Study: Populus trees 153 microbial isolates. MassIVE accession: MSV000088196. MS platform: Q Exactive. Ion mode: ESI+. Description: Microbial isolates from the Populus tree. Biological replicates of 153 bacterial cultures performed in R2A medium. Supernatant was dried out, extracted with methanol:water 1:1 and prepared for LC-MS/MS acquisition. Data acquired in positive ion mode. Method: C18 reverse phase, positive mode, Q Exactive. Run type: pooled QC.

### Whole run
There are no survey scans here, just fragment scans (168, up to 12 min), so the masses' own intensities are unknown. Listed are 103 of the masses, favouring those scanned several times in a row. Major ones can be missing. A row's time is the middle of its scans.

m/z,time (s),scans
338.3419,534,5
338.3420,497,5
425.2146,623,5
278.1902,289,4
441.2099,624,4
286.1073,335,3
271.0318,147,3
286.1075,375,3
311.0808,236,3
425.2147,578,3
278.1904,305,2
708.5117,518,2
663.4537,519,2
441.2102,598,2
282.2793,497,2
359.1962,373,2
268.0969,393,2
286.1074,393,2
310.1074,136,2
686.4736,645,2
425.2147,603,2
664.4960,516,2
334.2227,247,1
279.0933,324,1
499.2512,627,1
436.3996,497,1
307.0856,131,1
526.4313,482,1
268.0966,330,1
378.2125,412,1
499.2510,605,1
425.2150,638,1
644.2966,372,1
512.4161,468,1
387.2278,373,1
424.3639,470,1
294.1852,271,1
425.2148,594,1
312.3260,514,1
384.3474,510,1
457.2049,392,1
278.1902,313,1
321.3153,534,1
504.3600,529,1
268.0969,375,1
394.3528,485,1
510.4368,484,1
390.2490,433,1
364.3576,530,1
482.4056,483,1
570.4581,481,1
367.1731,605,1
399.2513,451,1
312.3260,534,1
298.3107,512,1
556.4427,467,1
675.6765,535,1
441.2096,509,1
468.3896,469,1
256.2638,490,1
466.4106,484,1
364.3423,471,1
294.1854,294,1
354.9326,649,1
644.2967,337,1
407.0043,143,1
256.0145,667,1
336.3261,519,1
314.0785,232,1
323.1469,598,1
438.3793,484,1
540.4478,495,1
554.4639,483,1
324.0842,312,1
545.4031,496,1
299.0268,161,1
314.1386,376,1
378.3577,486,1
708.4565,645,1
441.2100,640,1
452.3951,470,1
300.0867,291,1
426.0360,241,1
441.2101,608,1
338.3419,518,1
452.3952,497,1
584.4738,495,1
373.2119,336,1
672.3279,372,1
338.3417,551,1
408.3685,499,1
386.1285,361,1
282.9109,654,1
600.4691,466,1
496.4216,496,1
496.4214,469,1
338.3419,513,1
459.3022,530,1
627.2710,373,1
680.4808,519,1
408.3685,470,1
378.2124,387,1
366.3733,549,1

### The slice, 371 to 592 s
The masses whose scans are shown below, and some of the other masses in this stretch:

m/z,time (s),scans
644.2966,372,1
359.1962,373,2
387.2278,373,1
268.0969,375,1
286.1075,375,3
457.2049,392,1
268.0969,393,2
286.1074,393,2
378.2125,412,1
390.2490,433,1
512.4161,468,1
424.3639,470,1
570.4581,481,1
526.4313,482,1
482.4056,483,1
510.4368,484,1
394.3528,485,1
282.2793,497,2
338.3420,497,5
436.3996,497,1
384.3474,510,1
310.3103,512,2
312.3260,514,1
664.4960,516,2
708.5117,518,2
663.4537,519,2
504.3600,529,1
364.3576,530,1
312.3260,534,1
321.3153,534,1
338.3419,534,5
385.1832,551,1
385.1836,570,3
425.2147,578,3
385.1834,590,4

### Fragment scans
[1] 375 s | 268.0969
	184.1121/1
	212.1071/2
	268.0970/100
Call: Composition C16H14NO3+; not identified further.
Assigned peaks: 268.0970 = C16H14NO3+ precursor; 212.1071 = C14H14NO+; 184.1121 = C13H14N+

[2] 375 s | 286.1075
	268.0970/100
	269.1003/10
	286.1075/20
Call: [M+H]+ of C16H15NO4, probably Coumarin 343, O=C(O)c1cc2cc3c4c(c2oc1=O)CCCN4CCC3.
Assigned peaks: 286.1075 = C16H16NO4+ precursor; 268.0970 = C16H14NO3+
Chance of each structure for C16H15NO4 [M+H]+: Coumarin 343, O=C(O)c1cc2cc3c4c(c2oc1=O)CCCN4CCC3, p=0.81; none of these, p=0.19

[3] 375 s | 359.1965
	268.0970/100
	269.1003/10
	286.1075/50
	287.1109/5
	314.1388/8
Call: Best ion formula, uncertain: C20H27N2O4+. Much of the strong signal is not assigned to this ion.

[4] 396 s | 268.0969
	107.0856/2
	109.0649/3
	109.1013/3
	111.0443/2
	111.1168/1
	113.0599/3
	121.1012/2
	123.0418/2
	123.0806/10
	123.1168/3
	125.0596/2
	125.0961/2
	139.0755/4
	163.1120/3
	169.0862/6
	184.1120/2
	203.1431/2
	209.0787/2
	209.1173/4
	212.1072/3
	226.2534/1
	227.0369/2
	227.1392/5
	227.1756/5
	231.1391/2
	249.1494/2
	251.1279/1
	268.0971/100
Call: Best ion formula, uncertain: C16H14NO3+. A better scan would help confirm this.

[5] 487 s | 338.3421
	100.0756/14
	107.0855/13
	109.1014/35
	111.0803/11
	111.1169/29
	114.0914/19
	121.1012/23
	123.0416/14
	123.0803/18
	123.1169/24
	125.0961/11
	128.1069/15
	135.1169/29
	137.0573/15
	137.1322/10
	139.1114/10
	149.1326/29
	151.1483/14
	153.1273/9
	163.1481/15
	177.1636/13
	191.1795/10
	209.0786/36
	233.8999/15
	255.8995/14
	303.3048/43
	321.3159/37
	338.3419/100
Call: Tentatively the lipid FA 22:1 amide (C22H43NO, [M+H]+).
Assigned peaks: 338.3419 = C22H44NO+ precursor; 321.3159 = C22H41O+; 303.3048 = C22H39+; 177.1636 = C13H21+; 163.1481 = C12H19+; 153.1273 = C10H17O+; 151.1483 = C11H19+; 149.1326 = C11H17+; 139.1114 = C9H15O+; 137.1322 = C10H17+; 135.1169 = C10H15+; 128.1069 = C7H14NO+; 125.0961 = C8H13O+; 123.1169 = C9H15+; 121.1012 = C9H13+; 114.0914 = C6H12NO+; 111.1169 = C8H15+; 111.0803 = C7H11O+; 109.1014 = C8H13+; 107.0855 = C8H11+; 100.0756 = C5H10NO+

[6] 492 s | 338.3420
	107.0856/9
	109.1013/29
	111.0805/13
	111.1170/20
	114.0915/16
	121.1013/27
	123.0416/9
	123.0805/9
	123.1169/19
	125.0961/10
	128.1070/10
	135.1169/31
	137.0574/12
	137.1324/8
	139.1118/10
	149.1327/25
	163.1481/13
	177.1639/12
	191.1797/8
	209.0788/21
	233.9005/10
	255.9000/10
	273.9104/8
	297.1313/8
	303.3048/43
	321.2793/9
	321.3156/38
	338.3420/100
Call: Tentatively the lipid FA 22:1 amide (C22H43NO, [M+H]+).
Assigned peaks: 338.3420 = C22H44NO+ precursor; 321.3156 = C22H41O+; 303.3048 = C22H39+; 177.1639 = C13H21+; 163.1481 = C12H19+; 149.1327 = C11H17+; 139.1118 = C9H15O+; 137.1324 = C10H17+; 135.1169 = C10H15+; 128.1070 = C7H14NO+; 125.0961 = C8H13O+; 123.1169 = C9H15+; 121.1013 = C9H13+; 114.0915 = C6H12NO+; 111.1170 = C8H15+; 111.0805 = C7H11O+; 109.1013 = C8H13+; 107.0856 = C8H11+

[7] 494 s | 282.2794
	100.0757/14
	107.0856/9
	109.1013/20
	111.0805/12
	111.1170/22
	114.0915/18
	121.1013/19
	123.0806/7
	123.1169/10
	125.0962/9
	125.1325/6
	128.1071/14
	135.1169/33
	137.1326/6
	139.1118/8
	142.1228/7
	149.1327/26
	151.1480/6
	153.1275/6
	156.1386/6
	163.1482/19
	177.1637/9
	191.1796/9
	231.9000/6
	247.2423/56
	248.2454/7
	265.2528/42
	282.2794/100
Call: Tentatively the lipid FA 18:1 amide (C18H35NO, [M+H]+).
Assigned peaks: 282.2794 = C18H36NO+ precursor; 265.2528 = C18H33O+; 247.2423 = C18H31+; 156.1386 = C9H18NO+; 153.1275 = C10H17O+; 151.1480 = C11H19+; 149.1327 = C11H17+; 142.1228 = C8H16NO+; 139.1118 = C9H15O+; 137.1326 = C10H17+; 135.1169 = C10H15+; 128.1071 = C7H14NO+; 125.1325 = C9H17+; 125.0962 = C8H13O+; 123.1169 = C9H15+; 121.1013 = C9H13+; 114.0915 = C6H12NO+; 111.1170 = C8H15+; 111.0805 = C7H11O+; 109.1013 = C8H13+; 107.0856 = C8H11+; 100.0757 = C5H10NO+

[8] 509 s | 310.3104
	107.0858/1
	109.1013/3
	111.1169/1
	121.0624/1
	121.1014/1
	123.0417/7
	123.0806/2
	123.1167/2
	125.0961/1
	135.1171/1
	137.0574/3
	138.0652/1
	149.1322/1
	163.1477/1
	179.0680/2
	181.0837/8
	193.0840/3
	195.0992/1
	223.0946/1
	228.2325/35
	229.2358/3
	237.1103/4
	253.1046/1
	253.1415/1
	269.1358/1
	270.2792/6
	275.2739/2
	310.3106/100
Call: Best ion formula, uncertain: C20H40NO+.
Assigned peaks: 310.3106 = C20H40NO+ precursor; 275.2739 = C20H35+; 270.2792 = C17H36NO+; 228.2325 = C14H30NO+; 123.1167 = C9H15+; 109.1013 = C8H13+

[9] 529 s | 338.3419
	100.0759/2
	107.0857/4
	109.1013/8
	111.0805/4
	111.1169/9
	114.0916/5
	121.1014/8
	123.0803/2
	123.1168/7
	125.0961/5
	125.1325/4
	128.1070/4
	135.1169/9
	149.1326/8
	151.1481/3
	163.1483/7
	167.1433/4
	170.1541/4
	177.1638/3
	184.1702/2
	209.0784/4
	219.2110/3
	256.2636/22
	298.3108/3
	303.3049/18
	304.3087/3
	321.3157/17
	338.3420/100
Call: Likely the lipid FA 22:1 amide (C22H43NO, [M+H]+).
Assigned peaks: 338.3420 = C22H44NO+ precursor; 321.3157 = C22H41O+; 303.3049 = C22H39+; 298.3108 = C19H40NO+; 256.2636 = C16H34NO+; 184.1702 = C11H22NO+; 177.1638 = C13H21+; 170.1541 = C10H20NO+; 167.1433 = C11H19O+; 163.1483 = C12H19+; 151.1481 = C11H19+; 149.1326 = C11H17+; 135.1169 = C10H15+; 128.1070 = C7H14NO+; 125.1325 = C9H17+; 125.0961 = C8H13O+; 123.1168 = C9H15+; 121.1014 = C9H13+; 114.0916 = C6H12NO+; 111.1169 = C8H15+; 111.0805 = C7H11O+; 109.1013 = C8H13+; 107.0857 = C8H11+; 100.0759 = C5H10NO+

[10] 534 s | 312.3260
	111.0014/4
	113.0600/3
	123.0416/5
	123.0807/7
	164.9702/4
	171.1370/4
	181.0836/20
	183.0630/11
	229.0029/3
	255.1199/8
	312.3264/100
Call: No formula scored well. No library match.

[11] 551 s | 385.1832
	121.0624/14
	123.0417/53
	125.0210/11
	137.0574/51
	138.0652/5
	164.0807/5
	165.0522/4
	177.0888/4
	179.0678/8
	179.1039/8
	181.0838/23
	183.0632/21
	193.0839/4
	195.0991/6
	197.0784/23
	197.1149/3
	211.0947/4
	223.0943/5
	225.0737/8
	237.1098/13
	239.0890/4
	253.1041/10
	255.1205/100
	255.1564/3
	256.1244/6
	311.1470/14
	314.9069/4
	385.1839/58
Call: Best ion formula, uncertain: C17H30NaO8+.
Assigned peaks: 385.1839 = C17H30NaO8+ precursor; 311.1470 = C14H24NaO6+; 255.1205 = C11H20NaO5+; 253.1041 = C11H18NaO5+; 237.1098 = C11H18NaO4+; 225.0737 = C9H14NaO5+; 223.0943 = C10H16NaO4+; 197.0784 = C8H14NaO4+; 195.0991 = C9H16NaO3+; 183.0632 = C7H12NaO4+; 181.0838 = C8H14NaO3+; 179.1039 = C9H16NaO2+; 179.0678 = C8H12NaO3+; 165.0522 = C7H10NaO3+; 137.0574 = C6H10NaO2+; 125.0210 = C4H6NaO3+; 121.0624 = C6H10NaO+

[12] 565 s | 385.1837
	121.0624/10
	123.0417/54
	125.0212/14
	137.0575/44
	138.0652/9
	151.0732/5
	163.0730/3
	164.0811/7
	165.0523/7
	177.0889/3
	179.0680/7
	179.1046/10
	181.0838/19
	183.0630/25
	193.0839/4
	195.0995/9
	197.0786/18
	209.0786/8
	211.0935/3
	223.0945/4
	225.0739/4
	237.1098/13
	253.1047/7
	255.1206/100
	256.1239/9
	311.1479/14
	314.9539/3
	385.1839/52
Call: Best ion formula, uncertain: C17H30NaO8+.
Assigned peaks: 385.1839 = C17H30NaO8+ precursor; 311.1479 = C14H24NaO6+; 255.1206 = C11H20NaO5+; 253.1047 = C11H18NaO5+; 237.1098 = C11H18NaO4+; 223.0945 = C10H16NaO4+; 209.0786 = C9H14NaO4+; 197.0786 = C8H14NaO4+; 195.0995 = C9H16NaO3+; 183.0630 = C7H12NaO4+; 181.0838 = C8H14NaO3+; 179.1046 = C9H16NaO2+; 179.0680 = C8H12NaO3+; 165.0523 = C7H10NaO3+; 151.0732 = C7H12NaO2+; 137.0575 = C6H10NaO2+; 125.0212 = C4H6NaO3+; 121.0624 = C6H10NaO+

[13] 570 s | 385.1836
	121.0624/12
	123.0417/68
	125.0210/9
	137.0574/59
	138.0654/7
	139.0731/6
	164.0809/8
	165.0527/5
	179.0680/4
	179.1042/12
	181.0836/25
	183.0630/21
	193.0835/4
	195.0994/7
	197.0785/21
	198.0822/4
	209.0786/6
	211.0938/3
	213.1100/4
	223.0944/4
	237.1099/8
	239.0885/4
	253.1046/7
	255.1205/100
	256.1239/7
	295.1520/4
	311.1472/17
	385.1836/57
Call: Best ion formula, uncertain: C17H30NaO8+.
Assigned peaks: 385.1836 = C17H30NaO8+ precursor; 311.1472 = C14H24NaO6+; 255.1205 = C11H20NaO5+; 253.1046 = C11H18NaO5+; 237.1099 = C11H18NaO4+; 223.0944 = C10H16NaO4+; 209.0786 = C9H14NaO4+; 197.0785 = C8H14NaO4+; 195.0994 = C9H16NaO3+; 193.0835 = C9H14NaO3+; 183.0630 = C7H12NaO4+; 181.0836 = C8H14NaO3+; 179.1042 = C9H16NaO2+; 179.0680 = C8H12NaO3+; 165.0527 = C7H10NaO3+; 139.0731 = C6H12NaO2+; 137.0574 = C6H10NaO2+; 125.0210 = C4H6NaO3+; 121.0624 = C6H10NaO+

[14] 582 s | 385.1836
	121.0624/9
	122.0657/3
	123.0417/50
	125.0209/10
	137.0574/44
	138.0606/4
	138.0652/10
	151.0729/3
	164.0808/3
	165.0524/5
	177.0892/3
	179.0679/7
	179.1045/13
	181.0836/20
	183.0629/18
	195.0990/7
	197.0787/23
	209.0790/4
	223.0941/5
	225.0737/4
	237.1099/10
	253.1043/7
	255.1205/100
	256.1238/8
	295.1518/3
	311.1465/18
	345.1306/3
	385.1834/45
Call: Best ion formula, uncertain: C17H30NaO8+.
Assigned peaks: 385.1834 = C17H30NaO8+ precursor; 311.1465 = C14H24NaO6+; 255.1205 = C11H20NaO5+; 253.1043 = C11H18NaO5+; 237.1099 = C11H18NaO4+; 223.0941 = C10H16NaO4+; 209.0790 = C9H14NaO4+; 197.0787 = C8H14NaO4+; 195.0990 = C9H16NaO3+; 183.0629 = C7H12NaO4+; 181.0836 = C8H14NaO3+; 179.1045 = C9H16NaO2+; 179.0679 = C8H12NaO3+; 165.0524 = C7H10NaO3+; 137.0574 = C6H10NaO2+; 125.0209 = C4H6NaO3+; 121.0624 = C6H10NaO+

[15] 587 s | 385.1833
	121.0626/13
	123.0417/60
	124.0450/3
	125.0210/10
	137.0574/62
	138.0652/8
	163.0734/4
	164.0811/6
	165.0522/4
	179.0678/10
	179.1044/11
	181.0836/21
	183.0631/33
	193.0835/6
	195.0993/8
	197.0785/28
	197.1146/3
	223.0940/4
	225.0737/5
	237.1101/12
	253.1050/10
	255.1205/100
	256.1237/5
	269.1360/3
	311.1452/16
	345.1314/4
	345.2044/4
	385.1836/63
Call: Best ion formula, uncertain: C17H30NaO8+.
Assigned peaks: 385.1836 = C17H30NaO8+ precursor; 255.1205 = C11H20NaO5+; 253.1050 = C11H18NaO5+; 237.1101 = C11H18NaO4+; 225.0737 = C9H14NaO5+; 197.0785 = C8H14NaO4+; 195.0993 = C9H16NaO3+; 193.0835 = C9H14NaO3+; 183.0631 = C7H12NaO4+; 181.0836 = C8H14NaO3+; 179.1044 = C9H16NaO2+; 179.0678 = C8H12NaO3+; 165.0522 = C7H10NaO3+; 163.0734 = C8H12NaO2+; 137.0574 = C6H10NaO2+; 125.0210 = C4H6NaO3+; 121.0626 = C6H10NaO+

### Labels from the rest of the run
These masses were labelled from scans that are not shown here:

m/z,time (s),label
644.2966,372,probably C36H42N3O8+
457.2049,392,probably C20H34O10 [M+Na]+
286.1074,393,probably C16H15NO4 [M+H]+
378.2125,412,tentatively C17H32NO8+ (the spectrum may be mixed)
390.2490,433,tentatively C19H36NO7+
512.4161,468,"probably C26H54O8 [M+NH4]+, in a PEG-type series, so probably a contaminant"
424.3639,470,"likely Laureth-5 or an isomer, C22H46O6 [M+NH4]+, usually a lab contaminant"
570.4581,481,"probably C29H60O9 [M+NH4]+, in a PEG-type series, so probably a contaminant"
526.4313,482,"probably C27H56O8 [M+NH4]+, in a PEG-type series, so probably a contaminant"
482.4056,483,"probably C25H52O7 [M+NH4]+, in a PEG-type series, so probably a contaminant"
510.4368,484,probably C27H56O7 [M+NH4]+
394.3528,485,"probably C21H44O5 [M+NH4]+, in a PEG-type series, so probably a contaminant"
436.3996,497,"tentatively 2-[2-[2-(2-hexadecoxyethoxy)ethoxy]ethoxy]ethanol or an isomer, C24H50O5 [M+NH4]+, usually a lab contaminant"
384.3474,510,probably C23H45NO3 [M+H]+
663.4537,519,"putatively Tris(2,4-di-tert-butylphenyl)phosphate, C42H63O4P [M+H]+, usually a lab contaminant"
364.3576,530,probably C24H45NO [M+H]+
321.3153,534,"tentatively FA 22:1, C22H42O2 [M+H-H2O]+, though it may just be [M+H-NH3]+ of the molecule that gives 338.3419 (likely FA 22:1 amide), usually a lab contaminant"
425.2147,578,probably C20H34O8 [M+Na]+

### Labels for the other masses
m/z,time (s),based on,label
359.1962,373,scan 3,tentatively C20H27N2O4+ (the spectrum may be mixed)
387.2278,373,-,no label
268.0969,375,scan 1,C16H14NO3+
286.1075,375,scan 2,"likely Coumarin 343, C16H15NO4 [M+H]+, usually a lab contaminant"
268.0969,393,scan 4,tentatively C16H14NO3+
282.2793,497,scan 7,"tentatively FA 18:1 amide, C18H35NO [M+H]+, usually a lab contaminant"
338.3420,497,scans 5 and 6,"tentatively FA 22:1 amide, C22H43NO [M+H]+, usually a lab contaminant"
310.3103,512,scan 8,tentatively C20H40NO+
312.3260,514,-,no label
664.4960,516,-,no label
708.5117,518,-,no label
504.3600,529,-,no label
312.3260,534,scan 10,no label
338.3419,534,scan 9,"likely FA 22:1 amide, C22H43NO [M+H]+, usually a lab contaminant"
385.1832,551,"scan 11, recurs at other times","tentatively C17H30NaO8+ (perhaps background, or a peak's tail)"
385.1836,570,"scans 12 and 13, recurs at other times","tentatively C17H30NaO8+ (perhaps background, or a peak's tail)"
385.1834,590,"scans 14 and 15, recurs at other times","tentatively C17H30NaO8+ (perhaps background, or a peak's tail)"